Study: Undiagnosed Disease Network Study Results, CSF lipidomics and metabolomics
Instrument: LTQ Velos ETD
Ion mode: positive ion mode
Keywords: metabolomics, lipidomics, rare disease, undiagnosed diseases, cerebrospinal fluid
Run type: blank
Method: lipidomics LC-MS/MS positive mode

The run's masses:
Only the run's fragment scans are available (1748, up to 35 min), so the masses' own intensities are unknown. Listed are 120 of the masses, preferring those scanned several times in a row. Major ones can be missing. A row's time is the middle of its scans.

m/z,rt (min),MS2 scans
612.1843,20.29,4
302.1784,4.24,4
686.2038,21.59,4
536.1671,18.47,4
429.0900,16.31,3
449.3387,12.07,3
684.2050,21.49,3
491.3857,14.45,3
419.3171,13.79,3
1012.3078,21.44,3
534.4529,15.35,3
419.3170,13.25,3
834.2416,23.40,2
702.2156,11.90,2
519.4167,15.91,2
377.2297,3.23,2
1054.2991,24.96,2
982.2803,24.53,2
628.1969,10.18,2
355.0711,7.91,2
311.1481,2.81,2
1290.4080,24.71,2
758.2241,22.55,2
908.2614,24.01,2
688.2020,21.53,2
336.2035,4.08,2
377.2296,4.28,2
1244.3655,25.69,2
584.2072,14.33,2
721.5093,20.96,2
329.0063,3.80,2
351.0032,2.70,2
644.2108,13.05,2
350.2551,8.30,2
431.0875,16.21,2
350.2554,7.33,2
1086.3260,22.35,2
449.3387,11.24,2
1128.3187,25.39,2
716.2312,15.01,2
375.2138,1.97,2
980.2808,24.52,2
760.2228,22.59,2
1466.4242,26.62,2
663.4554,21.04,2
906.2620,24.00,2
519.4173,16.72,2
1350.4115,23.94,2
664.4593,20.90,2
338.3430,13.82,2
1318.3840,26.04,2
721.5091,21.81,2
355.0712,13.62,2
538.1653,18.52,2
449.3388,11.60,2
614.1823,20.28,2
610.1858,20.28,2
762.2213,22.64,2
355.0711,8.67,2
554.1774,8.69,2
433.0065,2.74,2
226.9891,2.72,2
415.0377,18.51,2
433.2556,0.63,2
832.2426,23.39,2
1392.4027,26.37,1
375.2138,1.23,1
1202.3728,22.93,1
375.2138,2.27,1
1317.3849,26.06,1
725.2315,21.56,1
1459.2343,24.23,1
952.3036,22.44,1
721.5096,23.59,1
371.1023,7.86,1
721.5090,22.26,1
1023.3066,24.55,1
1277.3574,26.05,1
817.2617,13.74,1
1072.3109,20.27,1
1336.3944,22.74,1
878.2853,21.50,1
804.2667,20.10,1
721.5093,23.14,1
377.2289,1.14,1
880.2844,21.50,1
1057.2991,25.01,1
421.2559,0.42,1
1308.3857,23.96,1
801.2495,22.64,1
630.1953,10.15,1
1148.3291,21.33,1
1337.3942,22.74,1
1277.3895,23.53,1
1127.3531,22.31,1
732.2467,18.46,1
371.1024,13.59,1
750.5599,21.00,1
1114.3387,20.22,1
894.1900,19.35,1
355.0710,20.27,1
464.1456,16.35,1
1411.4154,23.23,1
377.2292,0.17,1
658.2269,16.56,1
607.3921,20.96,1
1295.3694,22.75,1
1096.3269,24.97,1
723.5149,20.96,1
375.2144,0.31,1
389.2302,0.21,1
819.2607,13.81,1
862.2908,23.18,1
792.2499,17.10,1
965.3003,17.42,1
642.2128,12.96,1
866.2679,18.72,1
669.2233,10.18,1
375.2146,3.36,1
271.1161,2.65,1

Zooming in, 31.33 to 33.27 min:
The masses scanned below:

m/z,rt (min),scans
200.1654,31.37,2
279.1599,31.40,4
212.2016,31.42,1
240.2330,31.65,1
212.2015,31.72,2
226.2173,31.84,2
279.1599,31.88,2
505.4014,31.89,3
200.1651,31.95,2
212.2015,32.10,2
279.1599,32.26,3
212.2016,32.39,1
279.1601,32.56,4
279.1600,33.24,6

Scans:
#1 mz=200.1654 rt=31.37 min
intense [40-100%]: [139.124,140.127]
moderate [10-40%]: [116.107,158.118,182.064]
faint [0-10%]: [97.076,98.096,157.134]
Ion formula probably C11H22NO2+. This spectrum alone may not be enough to confirm it.

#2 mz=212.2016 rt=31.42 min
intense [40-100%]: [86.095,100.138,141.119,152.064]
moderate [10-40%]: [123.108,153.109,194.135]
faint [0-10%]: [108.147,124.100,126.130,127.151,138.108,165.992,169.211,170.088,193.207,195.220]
Ion formula probably C13H26NO+. A better scan would help confirm this.

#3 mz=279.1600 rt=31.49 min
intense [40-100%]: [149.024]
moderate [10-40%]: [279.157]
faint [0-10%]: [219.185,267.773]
C16H23O4+; most likely C16H22O4 as [M+H]+. No structure assigned. Estimated probability 0.73. Class: Benzene and substituted derivatives.
Peak assignments: 279.157 = C16H23O4+ (precursor) | 149.024 = C8H5O3+
Structure candidates for C16H22O4 [M+H]+, most likely first: Dibutyl phthalate, CCCCOC(=O)c1ccccc1C(=O)OCCCC: 0.26 | Diisobutyl phthalate, CC(C)COC(=O)c1ccccc1C(=O)OCC(C)C: 0.05 | Octyl hydrogen phthalate, CCCCCCCCOC(=O)c1ccccc1C(=O)O: 0.04 | other: 0.65

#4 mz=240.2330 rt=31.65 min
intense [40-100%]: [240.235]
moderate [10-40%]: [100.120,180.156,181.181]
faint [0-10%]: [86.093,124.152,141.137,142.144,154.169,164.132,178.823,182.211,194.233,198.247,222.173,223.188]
Ion formula probably C15H30NO+. A better scan would help confirm this.

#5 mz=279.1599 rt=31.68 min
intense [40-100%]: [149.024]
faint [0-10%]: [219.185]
C16H23O4+; most likely C16H22O4 as [M+H]+. No structure assigned. Estimated probability 0.84. Class: Benzene and substituted derivatives.
Peak assignments: 149.024 = C8H5O3+
Structure candidates for C16H22O4 [M+H]+, most likely first: Diisobutyl phthalate, CC(C)COC(=O)c1ccccc1C(=O)OCC(C)C: 0.15 | Octyl hydrogen phthalate, CCCCCCCCOC(=O)c1ccccc1C(=O)O: 0.06 | Dibutyl phthalate, CCCCOC(=O)c1ccccc1C(=O)OCCCC: 0.06 | other: 0.73

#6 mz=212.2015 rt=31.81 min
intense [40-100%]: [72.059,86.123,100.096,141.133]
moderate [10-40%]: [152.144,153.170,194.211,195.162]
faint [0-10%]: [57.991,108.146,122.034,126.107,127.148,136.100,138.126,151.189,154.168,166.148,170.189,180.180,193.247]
Ion formula probably C13H26NO+. A better scan would help confirm this.

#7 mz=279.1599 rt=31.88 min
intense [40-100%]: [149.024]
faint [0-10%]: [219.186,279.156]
C16H23O4+; most likely C16H22O4 as [M+H]+. No structure assigned. Estimated probability 0.75. Class: Benzene and substituted derivatives.
Peak assignments: 279.156 = C16H23O4+ (precursor) | 149.024 = C8H5O3+
Structure candidates for C16H22O4 [M+H]+, most likely first: Diisobutyl phthalate, CC(C)COC(=O)c1ccccc1C(=O)OCC(C)C: 0.26 | Dibutyl phthalate, CCCCOC(=O)c1ccccc1C(=O)OCCCC: 0.05 | Octyl hydrogen phthalate, CCCCCCCCOC(=O)c1ccccc1C(=O)O: 0.04 | other: 0.65

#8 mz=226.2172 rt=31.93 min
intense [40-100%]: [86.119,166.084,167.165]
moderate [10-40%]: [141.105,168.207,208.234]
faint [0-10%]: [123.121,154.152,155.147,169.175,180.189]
Ion formula probably C14H28NO+. A better scan would help confirm this.

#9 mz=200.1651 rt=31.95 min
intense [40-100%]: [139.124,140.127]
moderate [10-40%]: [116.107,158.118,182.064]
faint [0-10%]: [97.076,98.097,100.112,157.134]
Ion formula probably C11H22NO2+. This spectrum alone may not be enough to confirm it.

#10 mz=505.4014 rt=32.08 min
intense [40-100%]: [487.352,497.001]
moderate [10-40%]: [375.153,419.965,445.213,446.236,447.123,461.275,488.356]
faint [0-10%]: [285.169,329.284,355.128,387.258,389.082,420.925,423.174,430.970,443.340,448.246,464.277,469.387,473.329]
Ion formula probably C30H53N2O4+. A better scan would help confirm this.

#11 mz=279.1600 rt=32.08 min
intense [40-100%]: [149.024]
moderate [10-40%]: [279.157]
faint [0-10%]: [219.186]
C16H23O4+; most likely C16H22O4 as [M+H]+. No structure assigned. Estimated probability 0.82. Class: Benzene and substituted derivatives.
Peak assignments: 279.157 = C16H23O4+ (precursor) | 149.024 = C8H5O3+
Structure candidates for C16H22O4 [M+H]+, most likely first: Diisobutyl phthalate, CC(C)COC(=O)c1ccccc1C(=O)OCC(C)C: 0.18 | Octyl hydrogen phthalate, CCCCCCCCOC(=O)c1ccccc1C(=O)O: 0.05 | Dibutyl phthalate, CCCCOC(=O)c1ccccc1C(=O)OCCCC: 0.05 | other: 0.72

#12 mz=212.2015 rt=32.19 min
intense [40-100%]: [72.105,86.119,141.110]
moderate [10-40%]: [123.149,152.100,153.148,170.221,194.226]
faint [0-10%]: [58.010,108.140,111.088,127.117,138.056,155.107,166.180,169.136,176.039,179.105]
Ion formula probably C13H26NO+. A better scan would help confirm this.

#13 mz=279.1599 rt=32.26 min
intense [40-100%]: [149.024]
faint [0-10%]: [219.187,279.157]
C16H23O4+; most likely C16H22O4 as [M+H]+. No structure assigned. Estimated probability 0.76. Class: Benzene and substituted derivatives.
Peak assignments: 279.157 = C16H23O4+ (precursor) | 149.024 = C8H5O3+
Structure candidates for C16H22O4 [M+H]+, most likely first: Octyl hydrogen phthalate, CCCCCCCCOC(=O)c1ccccc1C(=O)O: 0.25 | Diisobutyl phthalate, CC(C)COC(=O)c1ccccc1C(=O)OCC(C)C: 0.05 | Dibutyl phthalate, CCCCOC(=O)c1ccccc1C(=O)OCCCC: 0.05 | other: 0.65

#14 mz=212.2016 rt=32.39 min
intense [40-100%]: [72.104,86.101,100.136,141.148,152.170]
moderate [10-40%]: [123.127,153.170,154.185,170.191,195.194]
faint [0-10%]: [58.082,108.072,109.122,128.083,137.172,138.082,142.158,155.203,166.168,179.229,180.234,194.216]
Mass differences fit C2H2O to 170.191. Low-mass fragments fit 170.191 C11H24N+. Formula: undetermined. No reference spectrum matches.

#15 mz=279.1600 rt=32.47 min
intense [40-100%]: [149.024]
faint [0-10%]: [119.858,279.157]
C16H23O4+; most likely C16H22O4 as [M+H]+. No structure assigned. Estimated probability 0.78. Class: Benzene and substituted derivatives.
Peak assignments: 279.157 = C16H23O4+ (precursor) | 149.024 = C8H5O3+
Structure candidates for C16H22O4 [M+H]+, most likely first: Diisobutyl phthalate, CC(C)COC(=O)c1ccccc1C(=O)OCC(C)C: 0.26 | Octyl hydrogen phthalate, CCCCCCCCOC(=O)c1ccccc1C(=O)O: 0.05 | Dibutyl phthalate, CCCCOC(=O)c1ccccc1C(=O)OCCCC: 0.05 | other: 0.64

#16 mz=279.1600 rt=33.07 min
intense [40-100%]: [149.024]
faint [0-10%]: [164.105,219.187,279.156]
C16H23O4+; most likely C16H22O4 as [M+H]+. No structure assigned. Estimated probability 0.90. Class: Benzene and substituted derivatives.
Peak assignments: 279.156 = C16H23O4+ (precursor) | 149.024 = C8H5O3+
Structure candidates for C16H22O4 [M+H]+, most likely first: Diisobutyl phthalate, CC(C)COC(=O)c1ccccc1C(=O)OCC(C)C: 0.15 | Octyl hydrogen phthalate, CCCCCCCCOC(=O)c1ccccc1C(=O)O: 0.06 | Dibutyl phthalate, CCCCOC(=O)c1ccccc1C(=O)OCCCC: 0.06 | other: 0.73

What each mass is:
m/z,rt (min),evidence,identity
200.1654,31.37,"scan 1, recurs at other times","tentatively C11H22NO2+ (perhaps background, or a peak's tail)"
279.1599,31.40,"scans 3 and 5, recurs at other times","probably C16H22O4 [M+H]+ (perhaps background, or a peak's tail)"
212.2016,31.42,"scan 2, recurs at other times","tentatively C13H26NO+ (perhaps background, or a peak's tail)"
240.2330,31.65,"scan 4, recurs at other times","tentatively C15H30NO+ (perhaps background, or a peak's tail)"
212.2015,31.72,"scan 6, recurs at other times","tentatively C13H26NO+ (perhaps background, or a peak's tail)"
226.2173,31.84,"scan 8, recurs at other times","tentatively C14H28NO+ (perhaps background, or a peak's tail)"
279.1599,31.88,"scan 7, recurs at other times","probably C16H22O4 [M+H]+ (perhaps background, or a peak's tail)"
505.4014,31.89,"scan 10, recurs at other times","tentatively C30H53N2O4+ (perhaps background, or a peak's tail)"
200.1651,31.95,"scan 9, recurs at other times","tentatively C11H22NO2+ (perhaps background, or a peak's tail)"
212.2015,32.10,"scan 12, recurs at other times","tentatively C13H26NO+ (perhaps background, or a peak's tail)"
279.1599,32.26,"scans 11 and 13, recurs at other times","probably C16H22O4 [M+H]+ (perhaps background, or a peak's tail)"
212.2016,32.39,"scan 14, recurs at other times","unassigned (perhaps background, or a peak's tail)"
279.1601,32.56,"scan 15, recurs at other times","probably C16H22O4 [M+H]+ (perhaps background, or a peak's tail)"
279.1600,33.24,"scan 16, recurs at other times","probably C16H22O4 [M+H]+ (perhaps background, or a peak's tail)"